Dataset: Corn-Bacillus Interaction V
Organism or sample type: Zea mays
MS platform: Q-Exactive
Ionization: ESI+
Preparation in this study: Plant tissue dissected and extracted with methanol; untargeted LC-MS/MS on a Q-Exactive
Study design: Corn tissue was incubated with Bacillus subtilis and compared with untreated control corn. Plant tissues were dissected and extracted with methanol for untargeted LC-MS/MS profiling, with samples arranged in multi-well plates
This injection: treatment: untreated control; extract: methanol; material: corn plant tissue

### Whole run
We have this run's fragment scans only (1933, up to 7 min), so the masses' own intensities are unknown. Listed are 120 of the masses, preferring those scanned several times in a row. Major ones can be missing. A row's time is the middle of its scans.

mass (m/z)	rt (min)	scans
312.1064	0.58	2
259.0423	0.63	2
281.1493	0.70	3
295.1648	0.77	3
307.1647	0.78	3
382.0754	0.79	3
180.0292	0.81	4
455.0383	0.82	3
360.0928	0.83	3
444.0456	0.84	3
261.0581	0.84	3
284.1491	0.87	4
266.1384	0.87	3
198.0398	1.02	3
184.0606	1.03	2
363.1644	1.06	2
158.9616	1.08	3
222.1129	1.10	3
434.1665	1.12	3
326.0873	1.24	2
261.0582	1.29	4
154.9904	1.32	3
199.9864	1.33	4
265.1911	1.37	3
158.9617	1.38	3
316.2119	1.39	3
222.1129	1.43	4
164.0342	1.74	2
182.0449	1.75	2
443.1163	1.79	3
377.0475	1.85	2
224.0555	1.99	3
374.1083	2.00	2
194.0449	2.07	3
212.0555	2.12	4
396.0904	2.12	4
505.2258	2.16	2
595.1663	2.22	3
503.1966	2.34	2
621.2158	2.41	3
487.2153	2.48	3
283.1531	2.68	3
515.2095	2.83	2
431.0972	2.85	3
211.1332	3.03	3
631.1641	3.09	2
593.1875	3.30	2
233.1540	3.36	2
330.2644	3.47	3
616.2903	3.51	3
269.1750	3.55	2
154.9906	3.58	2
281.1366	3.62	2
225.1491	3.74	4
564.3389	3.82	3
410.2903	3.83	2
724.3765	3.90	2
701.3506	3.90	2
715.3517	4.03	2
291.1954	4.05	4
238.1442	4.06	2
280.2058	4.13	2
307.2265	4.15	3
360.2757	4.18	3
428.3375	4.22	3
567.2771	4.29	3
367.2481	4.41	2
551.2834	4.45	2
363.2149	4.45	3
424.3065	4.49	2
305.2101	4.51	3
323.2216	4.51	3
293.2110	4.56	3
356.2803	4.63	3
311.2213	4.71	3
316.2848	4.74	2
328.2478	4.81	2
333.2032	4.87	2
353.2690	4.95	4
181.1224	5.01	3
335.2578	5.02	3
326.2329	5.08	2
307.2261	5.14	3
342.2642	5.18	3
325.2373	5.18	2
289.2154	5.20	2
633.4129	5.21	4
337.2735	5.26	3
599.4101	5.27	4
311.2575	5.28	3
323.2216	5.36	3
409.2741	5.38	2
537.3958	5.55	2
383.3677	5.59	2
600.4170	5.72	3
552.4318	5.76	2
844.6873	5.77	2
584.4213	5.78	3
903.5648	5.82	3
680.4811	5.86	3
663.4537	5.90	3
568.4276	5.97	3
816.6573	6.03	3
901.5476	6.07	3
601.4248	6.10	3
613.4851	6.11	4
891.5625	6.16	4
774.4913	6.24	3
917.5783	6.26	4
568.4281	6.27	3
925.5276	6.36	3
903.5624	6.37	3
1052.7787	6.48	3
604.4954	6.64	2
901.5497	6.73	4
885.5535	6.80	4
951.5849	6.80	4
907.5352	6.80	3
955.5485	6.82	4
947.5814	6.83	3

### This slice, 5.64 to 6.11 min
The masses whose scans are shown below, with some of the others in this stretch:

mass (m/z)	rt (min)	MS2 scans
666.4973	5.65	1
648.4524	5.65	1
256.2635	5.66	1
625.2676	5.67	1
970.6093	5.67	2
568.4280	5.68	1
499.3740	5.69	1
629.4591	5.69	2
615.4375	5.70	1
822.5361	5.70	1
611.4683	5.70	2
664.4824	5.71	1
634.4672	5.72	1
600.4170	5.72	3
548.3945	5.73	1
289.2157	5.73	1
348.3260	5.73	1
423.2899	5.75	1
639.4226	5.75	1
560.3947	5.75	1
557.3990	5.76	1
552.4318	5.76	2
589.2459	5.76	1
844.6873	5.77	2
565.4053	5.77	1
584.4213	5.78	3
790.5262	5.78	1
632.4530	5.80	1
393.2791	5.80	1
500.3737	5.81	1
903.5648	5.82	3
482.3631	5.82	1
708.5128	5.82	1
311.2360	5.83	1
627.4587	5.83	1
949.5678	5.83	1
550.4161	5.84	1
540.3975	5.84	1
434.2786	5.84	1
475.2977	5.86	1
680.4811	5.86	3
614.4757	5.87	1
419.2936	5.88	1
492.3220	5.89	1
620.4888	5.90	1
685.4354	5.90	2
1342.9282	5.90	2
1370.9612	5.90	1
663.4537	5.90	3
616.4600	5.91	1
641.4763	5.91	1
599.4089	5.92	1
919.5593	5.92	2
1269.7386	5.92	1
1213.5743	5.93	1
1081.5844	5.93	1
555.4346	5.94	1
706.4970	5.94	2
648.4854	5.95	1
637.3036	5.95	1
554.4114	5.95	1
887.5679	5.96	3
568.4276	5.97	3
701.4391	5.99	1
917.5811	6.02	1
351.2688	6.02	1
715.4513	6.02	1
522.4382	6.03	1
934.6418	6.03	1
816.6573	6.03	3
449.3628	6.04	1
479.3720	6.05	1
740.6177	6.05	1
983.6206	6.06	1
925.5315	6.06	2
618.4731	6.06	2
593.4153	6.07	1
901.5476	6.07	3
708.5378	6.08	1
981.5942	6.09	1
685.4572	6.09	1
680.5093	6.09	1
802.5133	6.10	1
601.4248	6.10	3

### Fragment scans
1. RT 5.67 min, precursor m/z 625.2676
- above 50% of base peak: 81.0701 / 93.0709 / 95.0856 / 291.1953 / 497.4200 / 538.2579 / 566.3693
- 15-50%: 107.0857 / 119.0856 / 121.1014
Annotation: Fragments with one fitting formula: 119.0856 C9H11+, 107.0857 C8H11+, 95.0856 C7H11+, 81.0701 C6H9+. Formula: undetermined. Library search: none.

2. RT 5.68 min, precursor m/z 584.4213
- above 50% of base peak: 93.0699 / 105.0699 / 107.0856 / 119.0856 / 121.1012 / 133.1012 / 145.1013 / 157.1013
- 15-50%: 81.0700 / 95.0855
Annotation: Fragments with one fitting formula: 157.1013 C12H13+, 145.1013 C11H13+, 133.1012 C10H13+, 119.0856 C9H11+, 107.0856 C8H11+, 105.0699 C8H9+, 95.0855 C7H11+, 93.0699 C7H9+, 81.0700 C6H9+. Ranked ion formulas (unconfirmed): C38H54N3O2+, score 0.12. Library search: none.

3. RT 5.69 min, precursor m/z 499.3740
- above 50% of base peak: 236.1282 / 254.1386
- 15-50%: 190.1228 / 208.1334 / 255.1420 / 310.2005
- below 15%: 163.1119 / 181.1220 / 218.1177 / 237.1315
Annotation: Best ion formula, uncertain: C27H51N2O6+.
Annotated peaks: 310.2005 C17H28NO4+ | 254.1386 C13H20NO4+ | 236.1282 C13H18NO3+ | 218.1177 C13H16NO2+ | 208.1334 C12H18NO2+ | 190.1228 C12H16NO+ | 181.1220 C11H17O2+ | 163.1119 C11H15O+

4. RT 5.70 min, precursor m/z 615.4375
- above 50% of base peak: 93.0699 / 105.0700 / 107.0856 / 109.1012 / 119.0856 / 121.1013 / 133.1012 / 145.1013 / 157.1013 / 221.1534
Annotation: Best ion formula, uncertain: C41H59O4+.
Annotated peaks: 221.1534 C14H21O2+ | 157.1013 C12H13+ | 145.1013 C11H13+ | 133.1012 C10H13+ | 119.0856 C9H11+ | 109.1012 C8H13+ | 107.0856 C8H11+ | 105.0700 C8H9+ | 93.0699 C7H9+

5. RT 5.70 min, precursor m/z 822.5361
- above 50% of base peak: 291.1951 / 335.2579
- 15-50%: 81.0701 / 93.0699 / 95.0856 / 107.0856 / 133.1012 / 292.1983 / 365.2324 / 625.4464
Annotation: Likely formula C45H72O12 ([M+NH4]+, ion C45H76NO12+).
Annotated peaks: 625.4464 C39H61O6+ | 365.2324 C21H33O5+ | 335.2579 C21H35O3+ | 291.1951 C18H27O3+ | 133.1012 C10H13+ | 107.0856 C8H11+ | 95.0856 C7H11+ | 93.0699 C7H9+ | 81.0701 C6H9+

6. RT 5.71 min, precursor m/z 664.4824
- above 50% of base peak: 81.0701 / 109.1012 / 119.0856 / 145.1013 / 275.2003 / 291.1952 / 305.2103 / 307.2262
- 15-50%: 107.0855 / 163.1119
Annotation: Ranked ion formulas (unconfirmed): C35H70NO8S+, score 0.82. Under C35H70NO8S+: assigned product ions: 307.2262 C19H31O3+, 305.2103 C19H29O3+, 291.1952 C18H27O3+, 275.2003 C18H27O2+, 163.1119 C11H15O+, 145.1013 C11H13+, 119.0856 C9H11+, 109.1012 C8H13+, 107.0855 C8H11+, 81.0701 C6H9+. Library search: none.

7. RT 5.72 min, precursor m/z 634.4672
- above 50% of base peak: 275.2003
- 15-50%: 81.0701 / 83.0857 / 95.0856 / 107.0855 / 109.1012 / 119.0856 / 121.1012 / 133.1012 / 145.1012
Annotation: Best ion formula, uncertain: C37H64NO7+.
Annotated peaks: 275.2003 C18H27O2+ | 145.1012 C11H13+ | 133.1012 C10H13+ | 119.0856 C9H11+ | 109.1012 C8H13+ | 107.0855 C8H11+ | 95.0856 C7H11+ | 83.0857 C6H11+ | 81.0701 C6H9+

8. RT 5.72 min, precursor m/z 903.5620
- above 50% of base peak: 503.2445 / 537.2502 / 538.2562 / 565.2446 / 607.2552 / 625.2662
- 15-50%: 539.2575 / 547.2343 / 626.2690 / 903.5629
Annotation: Likely formula C55H74N4O7 ([M+H]+, ion C55H75N4O7+). Likely class: Tetrapyrroles and derivatives. A better scan would help confirm this.
Annotated peaks: 903.5629 C55H75N4O7+ precursor | 625.2662 C35H37N4O7+ | 607.2552 C35H35N4O6+ | 565.2446 C33H33N4O5+ | 547.2343 C33H31N4O4+ | 538.2562 C29H36N3O7+ | 537.2502 C32H33N4O4+
Ranked candidates for C55H74N4O7 [M+H]+: C=Cc1c(C)c2cc3nc(c4c5nc(cc6[nH]c(cc1[nH]2)c(C)c6CC)C(C)=C5C(=O)OC4(O)C(=O)OC)C(CCC(=O)OCC=C(C)CCCC(C)CCCC(C)CCCC(C)C)C3C 0.09 | CCC1=C(C)C2=NC1=CC1=C(C)C3=C(O)C(O)(C(=O)OC)C(=C4NC(=CC5=NC(=C2)C(C(C)=O)=C5C)C(C)C4CCC(=O)OCC=C(C)CCCC(C)CCCC(C)CCCC(C)C)C3=N1 0.05 | something else 0.86

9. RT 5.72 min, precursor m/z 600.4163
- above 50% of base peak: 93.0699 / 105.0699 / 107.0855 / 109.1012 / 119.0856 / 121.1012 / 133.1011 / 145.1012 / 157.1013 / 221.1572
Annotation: Best ion formula, uncertain: C40H55O4+. The selected precursor is its M+1 isotope peak.

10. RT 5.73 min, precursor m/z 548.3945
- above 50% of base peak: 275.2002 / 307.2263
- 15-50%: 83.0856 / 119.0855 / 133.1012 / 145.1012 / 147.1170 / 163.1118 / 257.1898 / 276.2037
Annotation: Composition C32H54NO6+; not identified further.
Annotated peaks: 307.2263 C19H31O3+ | 275.2002 C18H27O2+ | 257.1898 C18H25O+ | 163.1118 C11H15O+ | 147.1170 C11H15+ | 145.1012 C11H13+ | 133.1012 C10H13+ | 119.0855 C9H11+ | 83.0856 C6H11+

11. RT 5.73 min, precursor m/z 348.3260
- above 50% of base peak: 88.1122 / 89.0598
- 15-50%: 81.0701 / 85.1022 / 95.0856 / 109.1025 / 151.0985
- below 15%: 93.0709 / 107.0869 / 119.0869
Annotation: Composition C23H42NO+; not identified further.
Annotated peaks: 151.0985 C9H13NO+• | 95.0856 C7H11+ | 88.1122 C5H14N+ | 85.1022 C6H13+ | 81.0701 C6H9+

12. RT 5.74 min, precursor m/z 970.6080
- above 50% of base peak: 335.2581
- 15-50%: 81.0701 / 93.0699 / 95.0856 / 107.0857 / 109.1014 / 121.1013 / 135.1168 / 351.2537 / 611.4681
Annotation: Fragments with one fitting formula: 135.1168 C10H15+, 109.1014 C8H13+, 107.0857 C8H11+, 95.0856 C7H11+, 93.0699 C7H9+, 81.0701 C6H9+. Formula: undetermined. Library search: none.

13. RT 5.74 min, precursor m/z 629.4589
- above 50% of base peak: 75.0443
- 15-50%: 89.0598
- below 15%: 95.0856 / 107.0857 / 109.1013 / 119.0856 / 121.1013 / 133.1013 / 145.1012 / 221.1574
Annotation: Fragments with one fitting formula: 145.1012 C11H13+, 133.1013 C10H13+, 119.0856 C9H11+, 109.1013 C8H13+, 107.0857 C8H11+, 95.0856 C7H11+, 89.0598 C4H9O2+, 75.0443 C3H7O2+. Ranked ion formulas (unconfirmed): C42H61O4+, score 0.12. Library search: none.

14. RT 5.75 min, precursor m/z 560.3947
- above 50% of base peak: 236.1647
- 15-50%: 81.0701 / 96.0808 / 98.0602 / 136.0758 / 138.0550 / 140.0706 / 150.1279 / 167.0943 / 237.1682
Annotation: Ranked ion formulas (unconfirmed): C33H54NO6+, score 0.87. Under C33H54NO6+: fragments: 236.1647 C14H22NO2+, 150.1279 C10H16N+, 81.0701 C6H9+. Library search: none.

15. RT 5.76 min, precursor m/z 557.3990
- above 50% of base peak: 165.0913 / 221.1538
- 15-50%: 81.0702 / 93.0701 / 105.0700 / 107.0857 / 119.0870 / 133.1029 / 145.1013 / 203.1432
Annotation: Fragments with one fitting formula: 145.1013 C11H13+, 107.0857 C8H11+, 105.0700 C8H9+, 93.0701 C7H9+, 81.0702 C6H9+. Formula: undetermined. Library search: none. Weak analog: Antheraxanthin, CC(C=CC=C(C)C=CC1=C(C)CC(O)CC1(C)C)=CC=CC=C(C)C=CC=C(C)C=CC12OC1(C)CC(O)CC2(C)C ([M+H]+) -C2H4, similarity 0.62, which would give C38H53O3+.

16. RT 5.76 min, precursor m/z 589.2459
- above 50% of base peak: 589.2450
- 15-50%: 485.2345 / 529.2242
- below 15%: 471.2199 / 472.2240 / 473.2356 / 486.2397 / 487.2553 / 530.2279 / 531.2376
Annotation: Precursor loses C2H4O2 to 529.2242. Formula: undetermined. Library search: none.

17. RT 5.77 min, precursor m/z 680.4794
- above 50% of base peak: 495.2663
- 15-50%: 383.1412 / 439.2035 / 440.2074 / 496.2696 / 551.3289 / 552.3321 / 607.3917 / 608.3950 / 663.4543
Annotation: Likely Tris(2,4-di-tert-butylphenyl)phosphate, CC(C)(C)c1ccc(OP(=O)(Oc2ccc(C(C)(C)C)cc2C(C)(C)C)Oc2ccc(C(C)(C)C)cc2C(C)(C)C)c(C(C)(C)C)c1 (C42H63O4P, [M+NH4]+). Likely class: Organic phosphoric acids and derivatives.
Annotated peaks: 663.4543 C42H64O4P+ (loss of NH3) | 607.3917 C38H56O4P+ (loss of C4H11N) | 551.3289 C34H48O4P+ | 495.2663 C30H40O4P+ | 439.2035 C26H32O4P+ | 383.1412 C22H24O4P+
Ranked candidates for C42H63O4P [M+NH4]+: Tris(2,4-di-tert-butylphenyl)phosphate, CC(C)(C)c1ccc(OP(=O)(Oc2ccc(C(C)(C)C)cc2C(C)(C)C)Oc2ccc(C(C)(C)C)cc2C(C)(C)C)c(C(C)(C)C)c1 0.83 | something else 0.17

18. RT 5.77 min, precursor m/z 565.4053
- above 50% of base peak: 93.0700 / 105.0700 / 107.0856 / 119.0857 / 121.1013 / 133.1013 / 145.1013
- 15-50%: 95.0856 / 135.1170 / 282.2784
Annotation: Likely formula C40H52O2 ([M+H]+, ion C40H53O2+).
Annotated peaks: 145.1013 C11H13+ | 135.1170 C10H15+ | 133.1013 C10H13+ | 119.0857 C9H11+ | 107.0856 C8H11+ | 105.0700 C8H9+ | 95.0856 C7H11+ | 93.0700 C7H9+

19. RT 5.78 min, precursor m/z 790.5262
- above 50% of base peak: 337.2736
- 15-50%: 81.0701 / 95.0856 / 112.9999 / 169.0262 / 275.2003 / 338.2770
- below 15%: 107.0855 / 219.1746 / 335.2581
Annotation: Fragments with one fitting formula: 107.0855 C8H11+, 95.0856 C7H11+, 81.0701 C6H9+. Formula: undetermined. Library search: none.

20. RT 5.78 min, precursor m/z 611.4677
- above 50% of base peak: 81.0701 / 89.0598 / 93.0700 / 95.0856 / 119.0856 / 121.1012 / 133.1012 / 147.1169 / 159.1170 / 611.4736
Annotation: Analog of DG 36:6; mass difference -2.0157, -H2. Likely C39H62O5, observed as [M+H]+. Most simply two fewer hydrogens (one more ring or double bond), position undetermined. The scaffold is a hypothesis.
Annotated peaks: 611.4736 C39H63O5+ precursor | 159.1170 C12H15+ | 147.1169 C11H15+ | 133.1012 C10H13+ | 119.0856 C9H11+ | 95.0856 C7H11+ | 93.0700 C7H9+ | 81.0701 C6H9+

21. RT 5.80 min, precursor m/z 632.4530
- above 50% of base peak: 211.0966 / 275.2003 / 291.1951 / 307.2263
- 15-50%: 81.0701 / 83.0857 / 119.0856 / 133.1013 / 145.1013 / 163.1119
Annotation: Best ion formula, uncertain: C37H62NO7+. This ion alone may not settle the call.
Annotated peaks: 307.2263 C19H31O3+ | 291.1951 C18H27O3+ | 275.2003 C18H27O2+ | 211.0966 C11H15O4+ | 163.1119 C11H15O+ | 145.1013 C11H13+ | 133.1013 C10H13+ | 119.0856 C9H11+ | 83.0857 C6H11+ | 81.0701 C6H9+

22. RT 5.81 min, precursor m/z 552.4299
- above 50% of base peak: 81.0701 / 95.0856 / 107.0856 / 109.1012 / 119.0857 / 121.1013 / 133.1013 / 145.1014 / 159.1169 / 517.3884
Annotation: Fragments with one fitting formula: 159.1169 C12H15+, 145.1014 C11H13+, 133.1013 C10H13+, 119.0857 C9H11+, 109.1012 C8H13+, 107.0856 C8H11+, 95.0856 C7H11+, 81.0701 C6H9+. Ranked ion formulas (unconfirmed): C29H62NO6S+, score 0.12. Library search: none.

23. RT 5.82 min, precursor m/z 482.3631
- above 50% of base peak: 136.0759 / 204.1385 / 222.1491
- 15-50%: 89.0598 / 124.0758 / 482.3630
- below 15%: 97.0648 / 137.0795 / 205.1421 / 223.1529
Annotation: Best ion formula, uncertain: C31H48NO3+. This ion alone may not settle the call.
Annotated peaks: 482.3630 C31H48NO3+ precursor | 222.1491 C13H20NO2+ | 204.1385 C13H18NO+ | 136.0759 C8H10NO+ | 124.0758 C7H10NO+ | 97.0648 C6H9O+

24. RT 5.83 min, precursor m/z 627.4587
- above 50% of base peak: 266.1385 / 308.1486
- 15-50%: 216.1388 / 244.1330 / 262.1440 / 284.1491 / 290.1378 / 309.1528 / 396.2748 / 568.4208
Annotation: Best ion formula, uncertain: C34H63N2O8+.
Annotated peaks: 568.4208 C32H58NO7+ (loss of C2H5NO) | 396.2748 C22H38NO5+ | 308.1486 C16H22NO5+ | 290.1378 C16H20NO4+ | 284.1491 C14H22NO5+ | 266.1385 C14H20NO4+ | 262.1440 C15H20NO3+ | 244.1330 C15H18NO2+ | 216.1388 C14H18NO+

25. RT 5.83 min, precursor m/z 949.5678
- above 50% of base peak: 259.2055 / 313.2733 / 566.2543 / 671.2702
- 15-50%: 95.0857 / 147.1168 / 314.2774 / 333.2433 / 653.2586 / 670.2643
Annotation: Fragments with one fitting formula: 147.1168 C11H15+, 95.0857 C7H11+. Formula: undetermined. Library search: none.

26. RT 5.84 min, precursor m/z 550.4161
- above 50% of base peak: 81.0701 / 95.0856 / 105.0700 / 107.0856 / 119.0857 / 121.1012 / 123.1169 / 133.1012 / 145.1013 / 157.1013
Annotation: Fragments with one fitting formula: 157.1013 C12H13+, 145.1013 C11H13+, 133.1012 C10H13+, 123.1169 C9H15+, 119.0857 C9H11+, 107.0856 C8H11+, 105.0700 C8H9+, 95.0856 C7H11+, 81.0701 C6H9+. Formula: undetermined. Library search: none.

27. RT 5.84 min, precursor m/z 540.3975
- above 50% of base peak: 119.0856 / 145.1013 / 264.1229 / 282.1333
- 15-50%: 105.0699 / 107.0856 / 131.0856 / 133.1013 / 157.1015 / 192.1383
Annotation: Fragments with one fitting formula: 157.1015 C12H13+, 145.1013 C11H13+, 133.1013 C10H13+, 131.0856 C10H11+, 119.0856 C9H11+, 107.0856 C8H11+, 105.0699 C8H9+. Formula: undetermined. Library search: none.

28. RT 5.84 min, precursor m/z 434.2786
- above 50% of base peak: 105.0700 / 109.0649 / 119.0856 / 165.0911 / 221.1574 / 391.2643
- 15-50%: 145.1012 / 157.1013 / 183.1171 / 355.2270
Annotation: Fragments with one fitting formula: 157.1013 C12H13+, 145.1012 C11H13+, 119.0856 C9H11+, 109.0649 C7H9O+, 105.0700 C8H9+. Formula: undetermined. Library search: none.

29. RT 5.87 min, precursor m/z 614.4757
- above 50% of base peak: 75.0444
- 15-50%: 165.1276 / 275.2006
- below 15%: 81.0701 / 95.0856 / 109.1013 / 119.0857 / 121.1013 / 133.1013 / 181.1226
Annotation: Fragments with one fitting formula: 165.1276 C11H17O+, 133.1013 C10H13+, 119.0857 C9H11+, 109.1013 C8H13+, 95.0856 C7H11+, 81.0701 C6H9+, 75.0444 C3H7O2+. Ranked ion formulas (unconfirmed): C38H64NO5+, score 0.22. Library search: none.

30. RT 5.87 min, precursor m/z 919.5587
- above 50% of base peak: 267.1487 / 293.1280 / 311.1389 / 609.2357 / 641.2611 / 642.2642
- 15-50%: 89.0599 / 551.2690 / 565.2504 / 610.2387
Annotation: Likely formula C55H74N4O8 ([M+H]+, ion C55H75N4O8+). A better scan would help confirm this.
Annotated peaks: 641.2611 C35H37N4O8+ | 609.2357 C34H33N4O7+ | 551.2690 C35H37NO5+• | 311.1389 C18H19N2O3+ | 293.1280 C18H17N2O2+ | 267.1487 C17H19N2O+

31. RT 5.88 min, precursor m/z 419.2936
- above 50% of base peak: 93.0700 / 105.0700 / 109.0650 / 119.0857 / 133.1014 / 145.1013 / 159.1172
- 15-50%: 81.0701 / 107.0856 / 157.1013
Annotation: Best ion formula, uncertain: C29H39O2+.
Annotated peaks: 159.1172 C12H15+ | 157.1013 C12H13+ | 145.1013 C11H13+ | 133.1014 C10H13+ | 119.0857 C9H11+ | 109.0650 C7H9O+ | 107.0856 C8H11+ | 105.0700 C8H9+ | 93.0700 C7H9+ | 81.0701 C6H9+

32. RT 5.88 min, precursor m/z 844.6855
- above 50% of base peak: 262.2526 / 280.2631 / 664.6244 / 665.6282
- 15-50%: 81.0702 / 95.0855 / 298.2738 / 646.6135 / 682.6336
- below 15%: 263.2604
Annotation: Tentatively the lipid HexCer 42:1;O4 (C48H93NO10, [M+H]+).
Annotated peaks: 682.6336 C42H84NO5+ | 664.6244 C42H82NO4+ | 646.6135 C42H80NO3+ | 298.2738 C18H36NO2+ | 280.2631 C18H34NO+ | 262.2526 C18H32N+ | 95.0855 C7H11+ | 81.0702 C6H9+

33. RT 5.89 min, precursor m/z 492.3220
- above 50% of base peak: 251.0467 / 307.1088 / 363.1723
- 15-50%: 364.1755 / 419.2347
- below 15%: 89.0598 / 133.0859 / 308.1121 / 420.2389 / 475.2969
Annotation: [M+NH4]+ of C28H43O4P; best candidate, uncertain: bis(2,4-ditert-butylphenyl) hydrogen phosphate, CC(C)(C)c1ccc(OP(=O)(O)Oc2ccc(C(C)(C)C)cc2C(C)(C)C)c(C(C)(C)C)c1. Likely class: Organic phosphoric acids and derivatives.
Annotated peaks: 475.2969 C28H44O4P+ (loss of NH3) | 419.2347 C24H36O4P+ (loss of C4H11N) | 363.1723 C20H28O4P+ | 307.1088 C16H20O4P+ | 251.0467 C12H12O4P+
Ranked candidates for C28H43O4P [M+NH4]+: bis(2,4-ditert-butylphenyl) hydrogen phosphate, CC(C)(C)c1ccc(OP(=O)(O)Oc2ccc(C(C)(C)C)cc2C(C)(C)C)c(C(C)(C)C)c1 0.62 | bis(2,6-ditert-butylphenyl) hydrogen phosphate, CC(C)(C)c1cccc(C(C)(C)C)c1OP(=O)(O)Oc1c(C(C)(C)C)cccc1C(C)(C)C 0.04 | bis(3,5-ditert-butylphenyl) hydrogen phosphate, CC(C)(C)c1cc(OP(=O)(O)Oc2cc(C(C)(C)C)cc(C(C)(C)C)c2)cc(C(C)(C)C)c1 0.03 | something else 0.31

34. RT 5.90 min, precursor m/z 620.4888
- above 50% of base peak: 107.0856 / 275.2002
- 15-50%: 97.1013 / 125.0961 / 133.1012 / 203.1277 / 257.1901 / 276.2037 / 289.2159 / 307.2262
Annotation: Best ion formula, uncertain: C37H66NO6+.
Annotated peaks: 307.2262 C19H31O3+ | 289.2159 C19H29O2+ | 275.2002 C18H27O2+ | 257.1901 C18H25O+ | 203.1277 C10H19O4+ | 133.1012 C10H13+ | 125.0961 C8H13O+ | 107.0856 C8H11+ | 97.1013 C7H13+

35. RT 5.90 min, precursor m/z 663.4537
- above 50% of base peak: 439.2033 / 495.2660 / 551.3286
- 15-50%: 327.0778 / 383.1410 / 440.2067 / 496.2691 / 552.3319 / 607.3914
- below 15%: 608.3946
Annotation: Comes out with scan 17, and together they fit one molecule, C42H63O4P, as [M+NH4]+ there and [M+H]+ here. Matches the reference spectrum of Tris(2,4-di-tert-butylphenyl)phosphate. Formula C42H63O4P, ion [M+H]+, structure CC(C)(C)c1ccc(OP(=O)(Oc2ccc(C(C)(C)C)cc2C(C)(C)C)Oc2ccc(C(C)(C)C)cc2C(C)(C)C)c(C(C)(C)C)c1.
Annotated peaks: 607.3914 C38H56O4P+ (loss of C4H8) | 551.3286 C34H48O4P+ | 495.2660 C30H40O4P+ | 439.2033 C26H32O4P+ | 383.1410 C22H24O4P+ | 327.0778 C18H16O4P+

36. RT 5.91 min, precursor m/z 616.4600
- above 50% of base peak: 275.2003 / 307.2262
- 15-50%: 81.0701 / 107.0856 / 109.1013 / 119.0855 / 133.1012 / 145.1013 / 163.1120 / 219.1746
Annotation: Fragments with one fitting formula: 163.1120 C11H15O+, 145.1013 C11H13+, 133.1012 C10H13+, 119.0855 C9H11+, 109.1013 C8H13+, 107.0856 C8H11+, 81.0701 C6H9+. Ranked ion formulas (unconfirmed): C37H62NO6+, score 0.11. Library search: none.

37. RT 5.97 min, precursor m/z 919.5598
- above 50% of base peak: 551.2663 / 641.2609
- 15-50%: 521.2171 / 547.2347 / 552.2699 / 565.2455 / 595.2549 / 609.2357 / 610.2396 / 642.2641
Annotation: Best ion formula, uncertain: C55H75N4O8+.
Annotated peaks: 641.2609 C35H37N4O8+ | 609.2357 C34H33N4O7+ | 595.2549 C34H35N4O6+ | 565.2455 C33H33N4O5+

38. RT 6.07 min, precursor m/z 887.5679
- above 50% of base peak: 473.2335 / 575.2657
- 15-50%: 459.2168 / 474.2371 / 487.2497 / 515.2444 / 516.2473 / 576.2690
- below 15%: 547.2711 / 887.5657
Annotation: Best ion formula, uncertain: C55H75N4O6+.
Annotated peaks: 887.5657 C55H75N4O6+ precursor | 575.2657 C35H35N4O4+ | 547.2711 C34H35N4O3+

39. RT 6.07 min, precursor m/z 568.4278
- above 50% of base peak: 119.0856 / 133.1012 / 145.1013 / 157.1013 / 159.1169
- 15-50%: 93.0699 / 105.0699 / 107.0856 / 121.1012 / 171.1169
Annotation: Fragments with one fitting formula: 171.1169 C13H15+, 159.1169 C12H15+, 157.1013 C12H13+, 145.1013 C11H13+, 133.1012 C10H13+, 119.0856 C9H11+, 107.0856 C8H11+, 105.0699 C8H9+, 93.0699 C7H9+. Ranked ion formulas (unconfirmed): C36H59NO2P+, score 0.12. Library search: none.

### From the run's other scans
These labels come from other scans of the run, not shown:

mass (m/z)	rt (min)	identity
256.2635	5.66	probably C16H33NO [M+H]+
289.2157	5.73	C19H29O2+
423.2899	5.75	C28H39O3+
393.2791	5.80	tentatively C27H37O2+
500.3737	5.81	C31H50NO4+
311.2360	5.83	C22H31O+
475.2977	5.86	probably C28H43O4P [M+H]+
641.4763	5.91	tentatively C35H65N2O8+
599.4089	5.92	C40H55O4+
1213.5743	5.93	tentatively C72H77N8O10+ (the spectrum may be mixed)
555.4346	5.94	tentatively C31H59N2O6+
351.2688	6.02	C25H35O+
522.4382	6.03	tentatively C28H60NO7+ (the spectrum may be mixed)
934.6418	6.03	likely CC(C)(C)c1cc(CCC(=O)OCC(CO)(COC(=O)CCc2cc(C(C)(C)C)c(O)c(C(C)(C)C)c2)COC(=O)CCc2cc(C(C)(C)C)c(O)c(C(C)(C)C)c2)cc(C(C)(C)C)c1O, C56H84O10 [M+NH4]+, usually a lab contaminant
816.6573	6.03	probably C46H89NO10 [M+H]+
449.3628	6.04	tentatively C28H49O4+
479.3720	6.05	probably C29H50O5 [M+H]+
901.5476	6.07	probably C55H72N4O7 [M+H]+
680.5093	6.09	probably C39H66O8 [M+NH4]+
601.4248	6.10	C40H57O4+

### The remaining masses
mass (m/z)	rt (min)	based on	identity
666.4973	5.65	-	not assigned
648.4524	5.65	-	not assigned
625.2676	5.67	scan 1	not assigned
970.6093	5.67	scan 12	not assigned
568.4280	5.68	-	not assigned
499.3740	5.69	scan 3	tentatively C27H51N2O6+
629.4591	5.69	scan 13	not assigned
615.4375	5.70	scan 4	tentatively C41H59O4+
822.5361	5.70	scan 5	probably C45H72O12 [M+NH4]+
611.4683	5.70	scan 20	probably C39H62O5 [M+H]+
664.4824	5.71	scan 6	not assigned
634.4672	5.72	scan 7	tentatively C37H64NO7+
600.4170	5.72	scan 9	perhaps an isotope peak of C40H55O4+
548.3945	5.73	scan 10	C32H54NO6+
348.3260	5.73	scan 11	C23H42NO+
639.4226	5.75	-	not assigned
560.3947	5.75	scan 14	not assigned
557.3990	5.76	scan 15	not assigned
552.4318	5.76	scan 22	not assigned
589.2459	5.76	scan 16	not assigned
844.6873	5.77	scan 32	tentatively HexCer 42:1;O4, C48H93NO10 [M+H]+
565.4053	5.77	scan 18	probably C40H52O2 [M+H]+
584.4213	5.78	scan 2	not assigned
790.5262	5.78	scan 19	not assigned
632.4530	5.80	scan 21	tentatively C37H62NO7+
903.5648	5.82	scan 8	probably C55H74N4O7 [M+H]+
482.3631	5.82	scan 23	tentatively C31H48NO3+
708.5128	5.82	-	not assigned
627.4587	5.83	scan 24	tentatively C34H63N2O8+
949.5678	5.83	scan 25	not assigned
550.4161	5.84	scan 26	not assigned
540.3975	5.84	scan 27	not assigned
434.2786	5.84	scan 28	not assigned
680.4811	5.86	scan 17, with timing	probably [M+NH4]+ of the molecule that gives 663.4537 (putatively Tris(2,4-di-tert-butylphenyl)phosphate), usually a lab contaminant
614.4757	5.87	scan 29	not assigned
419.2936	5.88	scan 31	tentatively C29H39O2+
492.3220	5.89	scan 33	tentatively bis(2,4-ditert-butylphenyl) hydrogen phosphate, C28H43O4P [M+NH4]+, usually a lab contaminant
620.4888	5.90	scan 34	tentatively C37H66NO6+
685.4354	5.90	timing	probably [M+Na]+ of the molecule that gives 663.4537 (putatively Tris(2,4-di-tert-butylphenyl)phosphate), usually a lab contaminant
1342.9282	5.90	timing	probably [2M+NH4]+ of the molecule that gives 663.4537 (putatively Tris(2,4-di-tert-butylphenyl)phosphate), usually a lab contaminant
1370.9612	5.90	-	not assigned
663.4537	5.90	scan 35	putatively Tris(2,4-di-tert-butylphenyl)phosphate, C42H63O4P [M+H]+, usually a lab contaminant
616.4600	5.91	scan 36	not assigned
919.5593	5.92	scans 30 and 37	probably C55H74N4O8 [M+H]+
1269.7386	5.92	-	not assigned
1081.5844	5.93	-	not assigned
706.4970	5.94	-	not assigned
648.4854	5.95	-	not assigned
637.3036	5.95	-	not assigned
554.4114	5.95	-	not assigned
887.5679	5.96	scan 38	tentatively C55H75N4O6+
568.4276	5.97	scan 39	not assigned
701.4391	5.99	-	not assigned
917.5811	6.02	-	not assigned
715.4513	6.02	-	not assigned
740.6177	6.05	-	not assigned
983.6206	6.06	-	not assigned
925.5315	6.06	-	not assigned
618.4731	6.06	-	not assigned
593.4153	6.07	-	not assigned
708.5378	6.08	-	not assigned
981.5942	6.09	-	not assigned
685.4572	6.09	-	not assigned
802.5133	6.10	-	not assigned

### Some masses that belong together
- At 5.90 min, 4 masses probably come from one molecule, putatively Tris(2,4-di-tert-butylphenyl)phosphate (C42H63O4P), usually a lab contaminant: 663.4537 [M+H]+, 685.4354 [M+Na]+, 680.4811 [M+NH4]+ and 1342.9282 [2M+NH4]+.